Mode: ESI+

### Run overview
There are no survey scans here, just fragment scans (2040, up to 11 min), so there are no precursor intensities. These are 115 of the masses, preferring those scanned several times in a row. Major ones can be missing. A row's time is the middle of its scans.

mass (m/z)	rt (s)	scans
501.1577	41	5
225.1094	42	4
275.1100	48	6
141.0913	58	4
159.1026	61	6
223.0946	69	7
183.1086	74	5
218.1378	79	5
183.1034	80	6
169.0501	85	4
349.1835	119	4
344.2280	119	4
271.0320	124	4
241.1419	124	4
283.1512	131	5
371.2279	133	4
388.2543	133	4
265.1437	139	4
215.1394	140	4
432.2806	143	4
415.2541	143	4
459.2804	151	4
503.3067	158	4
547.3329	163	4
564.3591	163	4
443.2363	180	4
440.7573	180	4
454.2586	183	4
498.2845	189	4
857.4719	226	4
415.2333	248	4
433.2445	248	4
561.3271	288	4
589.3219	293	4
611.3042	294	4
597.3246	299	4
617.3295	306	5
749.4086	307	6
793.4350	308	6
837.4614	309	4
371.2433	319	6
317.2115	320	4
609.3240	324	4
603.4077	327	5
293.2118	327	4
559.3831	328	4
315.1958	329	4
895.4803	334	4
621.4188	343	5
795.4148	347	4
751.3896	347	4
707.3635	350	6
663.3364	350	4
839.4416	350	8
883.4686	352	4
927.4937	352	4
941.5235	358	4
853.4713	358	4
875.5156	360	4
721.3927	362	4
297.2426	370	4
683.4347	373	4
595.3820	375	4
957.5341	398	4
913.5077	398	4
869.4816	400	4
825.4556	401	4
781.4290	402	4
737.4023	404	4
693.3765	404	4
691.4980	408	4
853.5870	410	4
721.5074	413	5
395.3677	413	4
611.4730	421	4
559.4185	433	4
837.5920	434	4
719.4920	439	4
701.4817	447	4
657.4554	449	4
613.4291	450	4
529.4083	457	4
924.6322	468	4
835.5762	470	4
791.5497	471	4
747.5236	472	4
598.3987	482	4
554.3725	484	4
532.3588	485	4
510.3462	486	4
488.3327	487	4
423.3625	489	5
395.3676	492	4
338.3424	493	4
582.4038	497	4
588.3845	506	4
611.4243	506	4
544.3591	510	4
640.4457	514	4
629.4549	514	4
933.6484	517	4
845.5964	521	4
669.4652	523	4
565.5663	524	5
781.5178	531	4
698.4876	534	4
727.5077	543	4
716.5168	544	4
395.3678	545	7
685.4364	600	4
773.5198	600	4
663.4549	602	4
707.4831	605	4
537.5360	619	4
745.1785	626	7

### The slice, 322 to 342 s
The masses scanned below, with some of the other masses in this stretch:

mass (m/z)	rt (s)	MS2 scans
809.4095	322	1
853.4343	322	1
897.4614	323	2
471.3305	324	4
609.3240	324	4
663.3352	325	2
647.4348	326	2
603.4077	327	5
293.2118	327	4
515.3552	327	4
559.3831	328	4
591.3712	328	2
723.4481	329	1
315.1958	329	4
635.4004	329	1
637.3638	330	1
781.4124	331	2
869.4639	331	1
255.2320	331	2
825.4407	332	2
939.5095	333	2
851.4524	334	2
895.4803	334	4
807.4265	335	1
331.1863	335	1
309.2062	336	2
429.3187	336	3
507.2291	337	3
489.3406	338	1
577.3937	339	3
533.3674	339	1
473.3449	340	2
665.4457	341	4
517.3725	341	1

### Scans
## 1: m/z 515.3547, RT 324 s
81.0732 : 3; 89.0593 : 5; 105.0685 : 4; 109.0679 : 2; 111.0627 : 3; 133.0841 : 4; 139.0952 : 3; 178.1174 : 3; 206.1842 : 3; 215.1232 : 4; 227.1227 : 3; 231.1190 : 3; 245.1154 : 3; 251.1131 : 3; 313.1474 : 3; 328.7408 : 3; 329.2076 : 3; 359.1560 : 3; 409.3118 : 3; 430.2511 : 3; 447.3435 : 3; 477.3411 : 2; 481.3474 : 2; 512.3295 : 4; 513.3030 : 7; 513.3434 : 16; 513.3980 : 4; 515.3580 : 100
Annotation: By mass alone: 89.0593 C4H9O2+. Often a marker: 89.0593 (polyethylene glycol unit); isomers are possible.

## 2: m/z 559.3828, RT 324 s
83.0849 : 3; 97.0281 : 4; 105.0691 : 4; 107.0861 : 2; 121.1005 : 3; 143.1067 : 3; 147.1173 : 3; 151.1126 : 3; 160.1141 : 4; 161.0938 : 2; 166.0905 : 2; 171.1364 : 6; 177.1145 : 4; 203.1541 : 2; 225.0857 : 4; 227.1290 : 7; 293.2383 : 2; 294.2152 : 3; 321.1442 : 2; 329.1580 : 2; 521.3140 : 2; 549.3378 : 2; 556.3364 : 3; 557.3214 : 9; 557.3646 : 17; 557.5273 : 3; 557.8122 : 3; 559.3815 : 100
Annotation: By mass alone: 143.1067 C8H15O2+, 121.1005 C9H13+, 105.0691 C8H9+, 97.0281 C5H5O2+, 83.0849 C6H11+.

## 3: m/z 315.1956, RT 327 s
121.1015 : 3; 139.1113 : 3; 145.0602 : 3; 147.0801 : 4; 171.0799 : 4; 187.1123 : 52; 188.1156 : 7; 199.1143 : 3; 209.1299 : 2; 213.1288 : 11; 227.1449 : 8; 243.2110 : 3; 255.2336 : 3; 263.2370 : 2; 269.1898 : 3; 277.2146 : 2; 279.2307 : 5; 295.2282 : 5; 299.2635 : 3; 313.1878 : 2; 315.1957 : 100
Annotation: Tentatively CC(C)c1ccc2c(c1)C(=O)CC1C(C)(C(=O)O)CCCC21C or a related isomer (C20H26O3, [M+H]+). This scan alone may not settle the call. Confidence 0.54.
Annotated peaks: 121.1015 C9H13+; 139.1113 C9H15O+; 147.0801 C10H11O+; 171.0799 C12H11O+; 187.1123 C13H15O+; 243.2110 C18H27+; 269.1898 C19H25O+; 315.1957 C20H27O3+ precursor
Chance of each structure for C20H26O3 [M+H]+: CC(C)c1ccc2c(c1)C(=O)CC1C(C)(C(=O)O)CCCC21C 0.38; CC(C)c1ccc2c(c1)C(=O)CC1C(C)(OC=O)CCCC21C 0.16; none of these 0.46

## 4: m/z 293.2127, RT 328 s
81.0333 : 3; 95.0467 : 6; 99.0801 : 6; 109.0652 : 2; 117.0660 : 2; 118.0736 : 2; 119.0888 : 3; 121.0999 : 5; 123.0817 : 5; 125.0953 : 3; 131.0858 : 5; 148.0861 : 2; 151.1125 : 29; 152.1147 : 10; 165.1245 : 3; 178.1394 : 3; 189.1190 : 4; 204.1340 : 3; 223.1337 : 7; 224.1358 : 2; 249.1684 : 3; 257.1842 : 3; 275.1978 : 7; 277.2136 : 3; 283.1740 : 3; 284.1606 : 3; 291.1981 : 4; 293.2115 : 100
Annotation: Composition C18H29O3+; not identified further. This scan alone may not settle the call.

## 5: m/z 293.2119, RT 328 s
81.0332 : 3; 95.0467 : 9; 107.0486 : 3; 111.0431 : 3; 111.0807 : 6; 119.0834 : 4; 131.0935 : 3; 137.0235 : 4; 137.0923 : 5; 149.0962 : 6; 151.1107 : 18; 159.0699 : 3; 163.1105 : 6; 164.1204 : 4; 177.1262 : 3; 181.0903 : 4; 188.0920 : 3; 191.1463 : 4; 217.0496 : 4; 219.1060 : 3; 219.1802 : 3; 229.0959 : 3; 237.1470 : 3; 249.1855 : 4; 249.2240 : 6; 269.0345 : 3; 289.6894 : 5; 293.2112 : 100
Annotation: Composition C18H29O3+; not identified further. This scan alone may not settle the call.

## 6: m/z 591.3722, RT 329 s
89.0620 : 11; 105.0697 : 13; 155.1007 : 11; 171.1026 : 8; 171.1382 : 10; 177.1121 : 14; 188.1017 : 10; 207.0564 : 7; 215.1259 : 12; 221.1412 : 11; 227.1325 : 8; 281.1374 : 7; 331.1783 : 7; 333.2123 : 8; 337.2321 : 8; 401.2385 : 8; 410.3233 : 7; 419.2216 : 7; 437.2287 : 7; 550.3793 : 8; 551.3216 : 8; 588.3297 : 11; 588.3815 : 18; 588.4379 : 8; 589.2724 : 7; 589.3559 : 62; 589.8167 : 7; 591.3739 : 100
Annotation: By mass alone: 171.1382 C10H19O2+, 105.0697 C8H9+.

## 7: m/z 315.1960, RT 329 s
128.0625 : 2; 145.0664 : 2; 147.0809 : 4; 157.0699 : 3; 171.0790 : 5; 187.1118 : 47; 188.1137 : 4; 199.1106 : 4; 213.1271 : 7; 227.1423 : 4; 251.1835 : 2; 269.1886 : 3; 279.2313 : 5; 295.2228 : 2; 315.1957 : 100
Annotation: [M+H]+ of C20H26O3; best candidate, uncertain: CC(C)c1ccc2c(c1)C(=O)CC1C(C)(C(=O)O)CCCC21C. Confidence 0.64. Class: Prenol lipids.
Annotated peaks: 147.0809 C10H11O+; 187.1118 C13H15O+; 199.1106 C14H15O+; 213.1271 C15H17O+; 227.1423 C16H19O+; 269.1886 C19H25O+; 315.1957 C20H27O3+ precursor
Chance of each structure for C20H26O3 [M+H]+: CC(C)c1ccc2c(c1)C(=O)CC1C(C)(C(=O)O)CCCC21C 0.64; CC(C)c1ccc2c(c1)C(=O)CC1C(C)(C)CCCC21C(=O)O 0.06; CC(C)c1ccc2c(c1)C(=O)CC1C(C)(OC=O)CCCC21C 0.05; CC(C)c1ccc2c(c1)CC(=O)C1C(C)(C(=O)O)CCCC21C 0.04; CC(C)c1ccc2c(c1)C(=O)CC1(C)C(C(=O)O)CCCC21C 0.04; none of these 0.17

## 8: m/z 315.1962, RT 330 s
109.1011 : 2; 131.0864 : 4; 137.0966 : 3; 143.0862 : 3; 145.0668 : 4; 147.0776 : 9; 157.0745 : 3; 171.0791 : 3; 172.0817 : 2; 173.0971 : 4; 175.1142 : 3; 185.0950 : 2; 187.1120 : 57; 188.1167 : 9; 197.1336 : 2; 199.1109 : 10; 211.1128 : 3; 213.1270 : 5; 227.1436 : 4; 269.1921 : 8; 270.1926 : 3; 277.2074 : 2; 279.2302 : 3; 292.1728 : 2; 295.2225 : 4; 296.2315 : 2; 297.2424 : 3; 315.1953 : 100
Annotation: Tentatively CC(C)c1ccc2c(c1)C(=O)CC1C(C)(C(=O)O)CCCC21C or a related isomer (C20H26O3, [M+H]+). This scan alone may not settle the call. Confidence 0.60.
Annotated peaks: 109.1011 C8H13+; 137.0966 C9H13O+; 143.0862 C11H11+; 185.0950 C13H13O+; 187.1120 C13H15O+; 199.1109 C14H15O+; 213.1270 C15H17O+; 227.1436 C16H19O+; 315.1953 C20H27O3+ precursor
Chance of each structure for C20H26O3 [M+H]+: CC(C)c1ccc2c(c1)C(=O)CC1C(C)(C(=O)O)CCCC21C 0.39; CC(C)c1ccc2c(c1)C(=O)CC1C(C)(OC=O)CCCC21C 0.05; none of these 0.56

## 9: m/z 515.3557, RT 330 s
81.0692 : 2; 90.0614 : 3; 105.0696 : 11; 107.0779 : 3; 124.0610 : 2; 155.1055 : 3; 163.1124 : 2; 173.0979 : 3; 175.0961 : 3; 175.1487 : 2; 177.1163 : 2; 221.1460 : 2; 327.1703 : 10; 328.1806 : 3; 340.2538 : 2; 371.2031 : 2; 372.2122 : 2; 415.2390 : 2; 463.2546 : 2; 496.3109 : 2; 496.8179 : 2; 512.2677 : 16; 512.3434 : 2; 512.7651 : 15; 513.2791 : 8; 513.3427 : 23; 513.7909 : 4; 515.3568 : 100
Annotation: Best ion formula, uncertain: C28H51O8+. This scan alone may not settle the call.

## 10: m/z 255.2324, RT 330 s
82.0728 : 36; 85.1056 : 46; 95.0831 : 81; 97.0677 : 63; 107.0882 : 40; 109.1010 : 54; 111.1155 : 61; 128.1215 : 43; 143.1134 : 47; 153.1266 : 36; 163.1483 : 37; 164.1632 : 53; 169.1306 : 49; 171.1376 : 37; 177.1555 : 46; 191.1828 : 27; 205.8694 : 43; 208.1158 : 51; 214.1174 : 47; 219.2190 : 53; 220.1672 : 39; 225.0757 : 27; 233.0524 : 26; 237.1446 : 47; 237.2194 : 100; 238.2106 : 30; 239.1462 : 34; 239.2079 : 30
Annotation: Best ion formula, uncertain: C16H31O2+.

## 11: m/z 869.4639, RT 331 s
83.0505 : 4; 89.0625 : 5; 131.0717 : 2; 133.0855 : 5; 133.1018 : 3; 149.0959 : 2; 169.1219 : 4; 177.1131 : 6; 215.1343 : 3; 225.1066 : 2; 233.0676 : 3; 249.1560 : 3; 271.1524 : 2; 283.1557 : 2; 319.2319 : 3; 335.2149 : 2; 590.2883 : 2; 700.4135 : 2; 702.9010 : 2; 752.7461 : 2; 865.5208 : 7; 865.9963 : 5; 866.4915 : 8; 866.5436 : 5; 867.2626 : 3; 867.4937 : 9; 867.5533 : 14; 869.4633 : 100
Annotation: By mass alone: 169.1219 C10H17O2+, 149.0959 C10H13O+.

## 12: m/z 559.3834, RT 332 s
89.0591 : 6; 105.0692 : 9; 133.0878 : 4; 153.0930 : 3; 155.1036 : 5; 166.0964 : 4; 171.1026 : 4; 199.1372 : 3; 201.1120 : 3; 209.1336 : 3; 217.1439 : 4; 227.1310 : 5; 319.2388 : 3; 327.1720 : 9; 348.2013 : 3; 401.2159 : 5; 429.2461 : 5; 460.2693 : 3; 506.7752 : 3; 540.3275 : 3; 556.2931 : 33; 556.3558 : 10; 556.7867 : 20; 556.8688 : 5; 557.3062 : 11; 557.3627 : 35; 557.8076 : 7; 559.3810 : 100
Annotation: By mass alone: 105.0692 C8H9+, 89.0591 C4H9O2+. Often a marker: 89.0591 (polyethylene glycol unit); isomers are possible.

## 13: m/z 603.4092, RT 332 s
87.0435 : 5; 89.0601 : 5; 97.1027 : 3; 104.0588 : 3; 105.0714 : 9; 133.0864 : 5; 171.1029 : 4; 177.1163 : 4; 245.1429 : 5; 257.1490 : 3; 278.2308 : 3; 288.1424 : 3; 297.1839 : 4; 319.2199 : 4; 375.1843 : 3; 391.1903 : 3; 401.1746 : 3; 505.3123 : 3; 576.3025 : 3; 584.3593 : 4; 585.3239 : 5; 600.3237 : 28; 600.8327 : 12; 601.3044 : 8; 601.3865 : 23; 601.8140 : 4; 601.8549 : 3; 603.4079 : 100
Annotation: By mass alone: 89.0601 C4H9O2+, 87.0435 C4H7O2+. Often a marker: 89.0601 (polyethylene glycol unit); isomers are possible.

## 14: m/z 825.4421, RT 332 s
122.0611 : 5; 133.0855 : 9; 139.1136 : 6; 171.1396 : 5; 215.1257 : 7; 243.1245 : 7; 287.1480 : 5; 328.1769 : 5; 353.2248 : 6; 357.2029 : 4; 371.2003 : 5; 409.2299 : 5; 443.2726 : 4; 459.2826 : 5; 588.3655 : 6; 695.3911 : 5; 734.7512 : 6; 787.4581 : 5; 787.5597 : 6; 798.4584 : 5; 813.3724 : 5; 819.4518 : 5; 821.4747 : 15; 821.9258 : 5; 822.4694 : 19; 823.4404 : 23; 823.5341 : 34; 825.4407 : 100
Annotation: Unknown.

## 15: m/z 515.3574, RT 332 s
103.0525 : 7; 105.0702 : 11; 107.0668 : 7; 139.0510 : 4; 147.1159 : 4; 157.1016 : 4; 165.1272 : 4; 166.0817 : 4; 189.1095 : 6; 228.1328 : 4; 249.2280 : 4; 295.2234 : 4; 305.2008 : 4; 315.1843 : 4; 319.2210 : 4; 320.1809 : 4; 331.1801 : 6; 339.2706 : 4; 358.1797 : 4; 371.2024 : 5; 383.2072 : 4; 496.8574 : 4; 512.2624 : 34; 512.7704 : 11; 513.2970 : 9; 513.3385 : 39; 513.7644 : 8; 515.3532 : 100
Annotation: By mass alone: 165.1272 C11H17O+, 157.1016 C12H13+, 147.1159 C11H15+, 105.0702 C8H9+.

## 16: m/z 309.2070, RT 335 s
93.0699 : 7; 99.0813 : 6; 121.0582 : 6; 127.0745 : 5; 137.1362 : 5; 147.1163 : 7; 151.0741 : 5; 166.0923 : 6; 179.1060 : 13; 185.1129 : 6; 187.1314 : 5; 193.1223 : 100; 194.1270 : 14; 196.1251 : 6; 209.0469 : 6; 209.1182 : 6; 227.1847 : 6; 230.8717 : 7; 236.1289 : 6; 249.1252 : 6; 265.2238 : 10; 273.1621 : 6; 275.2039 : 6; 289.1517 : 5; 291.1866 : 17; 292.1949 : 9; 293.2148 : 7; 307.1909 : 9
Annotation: Tentatively the lipid FA 18:4;O2 (C18H28O4, [M+H]+). Confidence 0.58.
Annotated peaks: 93.0699 C7H9+; 127.0745 C7H11O2+; 147.1163 C11H15+; 151.0741 C9H11O2+; 179.1060 C11H15O2+; 193.1223 C12H17O2+

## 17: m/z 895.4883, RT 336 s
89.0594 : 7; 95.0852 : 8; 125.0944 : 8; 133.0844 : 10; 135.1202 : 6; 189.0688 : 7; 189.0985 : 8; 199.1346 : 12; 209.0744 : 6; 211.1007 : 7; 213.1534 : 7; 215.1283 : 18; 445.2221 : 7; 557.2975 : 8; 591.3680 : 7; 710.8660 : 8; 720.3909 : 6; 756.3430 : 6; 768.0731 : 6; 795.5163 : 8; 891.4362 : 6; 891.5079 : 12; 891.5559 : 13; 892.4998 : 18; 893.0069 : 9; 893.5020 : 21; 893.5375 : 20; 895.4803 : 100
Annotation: By mass alone: 95.0852 C7H11+, 89.0594 C4H9O2+. Often a marker: 89.0594 (polyethylene glycol unit); isomers are possible.

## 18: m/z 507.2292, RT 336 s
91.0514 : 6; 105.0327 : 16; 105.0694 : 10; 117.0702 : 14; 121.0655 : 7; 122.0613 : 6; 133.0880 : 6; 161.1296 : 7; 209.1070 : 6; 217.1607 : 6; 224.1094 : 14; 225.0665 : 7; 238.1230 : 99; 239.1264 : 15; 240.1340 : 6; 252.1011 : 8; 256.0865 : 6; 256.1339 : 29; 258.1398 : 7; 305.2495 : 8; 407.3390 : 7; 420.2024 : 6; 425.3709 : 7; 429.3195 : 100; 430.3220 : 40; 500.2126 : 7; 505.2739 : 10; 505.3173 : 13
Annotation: [M+H]+ of C32H30N2O4, probably Asperphenamate, O=C(NC(COC(=O)C(Cc1ccccc1)NC(=O)c1ccccc1)Cc1ccccc1)c1ccccc1.

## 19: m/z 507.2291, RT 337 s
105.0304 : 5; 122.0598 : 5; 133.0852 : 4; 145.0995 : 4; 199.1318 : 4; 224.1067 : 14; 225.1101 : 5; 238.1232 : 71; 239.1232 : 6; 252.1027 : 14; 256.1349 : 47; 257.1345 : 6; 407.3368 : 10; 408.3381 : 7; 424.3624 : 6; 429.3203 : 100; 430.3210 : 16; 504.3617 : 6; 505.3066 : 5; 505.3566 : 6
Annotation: Composition C32H31N2O4+; not identified further. This scan alone may not settle the call.

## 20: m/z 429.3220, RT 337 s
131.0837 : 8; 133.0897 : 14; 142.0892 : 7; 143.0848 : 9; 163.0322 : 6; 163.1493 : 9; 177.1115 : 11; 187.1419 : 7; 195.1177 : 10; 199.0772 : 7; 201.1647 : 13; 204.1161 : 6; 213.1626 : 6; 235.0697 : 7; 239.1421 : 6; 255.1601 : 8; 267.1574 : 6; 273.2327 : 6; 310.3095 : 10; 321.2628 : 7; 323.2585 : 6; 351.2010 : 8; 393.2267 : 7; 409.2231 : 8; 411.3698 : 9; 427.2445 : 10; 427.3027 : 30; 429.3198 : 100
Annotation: By mass alone: 143.0848 C11H11+.

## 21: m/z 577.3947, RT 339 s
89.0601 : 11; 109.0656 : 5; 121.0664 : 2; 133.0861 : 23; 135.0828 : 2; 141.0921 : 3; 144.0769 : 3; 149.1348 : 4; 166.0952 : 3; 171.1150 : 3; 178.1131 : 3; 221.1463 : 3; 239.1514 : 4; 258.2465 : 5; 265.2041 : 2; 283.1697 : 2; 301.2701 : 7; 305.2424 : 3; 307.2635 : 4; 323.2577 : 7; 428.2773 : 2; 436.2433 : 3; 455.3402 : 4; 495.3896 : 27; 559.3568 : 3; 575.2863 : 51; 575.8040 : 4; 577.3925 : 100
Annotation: By mass alone: 89.0601 C4H9O2+. Often a marker: 89.0601 (polyethylene glycol unit); isomers are possible.

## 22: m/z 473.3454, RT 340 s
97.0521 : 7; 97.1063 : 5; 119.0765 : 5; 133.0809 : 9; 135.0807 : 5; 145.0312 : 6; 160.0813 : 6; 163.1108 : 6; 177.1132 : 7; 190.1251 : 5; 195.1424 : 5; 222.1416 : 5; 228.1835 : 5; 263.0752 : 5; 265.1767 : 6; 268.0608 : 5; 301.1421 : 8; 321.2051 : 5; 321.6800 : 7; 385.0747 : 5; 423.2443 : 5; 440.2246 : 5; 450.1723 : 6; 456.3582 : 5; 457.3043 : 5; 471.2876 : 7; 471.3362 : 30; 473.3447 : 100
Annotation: By mass alone: 135.0807 C9H11O+.

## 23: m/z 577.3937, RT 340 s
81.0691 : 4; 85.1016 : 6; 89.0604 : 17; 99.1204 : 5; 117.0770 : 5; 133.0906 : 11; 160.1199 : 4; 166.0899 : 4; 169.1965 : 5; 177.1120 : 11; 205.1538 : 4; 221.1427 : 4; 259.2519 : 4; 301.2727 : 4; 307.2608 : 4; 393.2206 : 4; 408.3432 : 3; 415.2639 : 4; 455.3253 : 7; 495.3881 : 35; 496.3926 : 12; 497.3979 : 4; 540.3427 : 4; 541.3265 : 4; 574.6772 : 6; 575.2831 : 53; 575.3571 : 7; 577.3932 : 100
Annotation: By mass alone: 85.1016 C6H13+, 81.0691 C6H9+.

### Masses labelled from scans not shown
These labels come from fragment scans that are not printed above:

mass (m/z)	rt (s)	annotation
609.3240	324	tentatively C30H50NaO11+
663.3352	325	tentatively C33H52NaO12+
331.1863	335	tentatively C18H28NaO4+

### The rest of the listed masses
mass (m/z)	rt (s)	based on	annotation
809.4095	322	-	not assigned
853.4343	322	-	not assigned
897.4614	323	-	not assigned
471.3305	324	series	probably a PEG-type polymer or detergent, in a series with steps of C2H4O
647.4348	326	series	probably a PEG-type polymer or detergent, in a series with steps of C2H4O
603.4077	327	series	probably a PEG-type polymer or detergent, in a series with steps of C2H4O
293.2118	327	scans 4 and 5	probably C18H29O3+
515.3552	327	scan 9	tentatively C28H51O8+, in a PEG-type series, so probably a contaminant
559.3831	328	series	probably a PEG-type polymer or detergent, in a series with steps of C2H4O
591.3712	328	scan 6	not assigned
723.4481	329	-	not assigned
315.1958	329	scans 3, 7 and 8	tentatively CC(C)c1ccc2c(c1)C(=O)CC1C(C)(C(=O)O)CCCC21C or an isomer, C20H26O3 [M+H]+
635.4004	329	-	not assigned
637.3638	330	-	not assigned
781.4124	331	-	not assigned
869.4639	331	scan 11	not assigned
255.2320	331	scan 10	tentatively C16H31O2+
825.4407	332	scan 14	not assigned
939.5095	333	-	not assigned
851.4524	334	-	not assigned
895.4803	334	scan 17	not assigned
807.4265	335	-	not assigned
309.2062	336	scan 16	tentatively FA 18:4;O2, C18H28O4 [M+H]+
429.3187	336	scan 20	not assigned
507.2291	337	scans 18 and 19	likely Asperphenamate, C32H30N2O4 [M+H]+
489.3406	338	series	probably a PEG-type polymer or detergent, in a series with steps of C2H4O
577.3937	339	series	probably a PEG-type polymer or detergent, in a series with steps of C2H4O
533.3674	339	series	probably a PEG-type polymer or detergent, in a series with steps of C2H4O
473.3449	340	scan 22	not assigned
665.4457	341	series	probably a PEG-type polymer or detergent, in a series with steps of C2H4O
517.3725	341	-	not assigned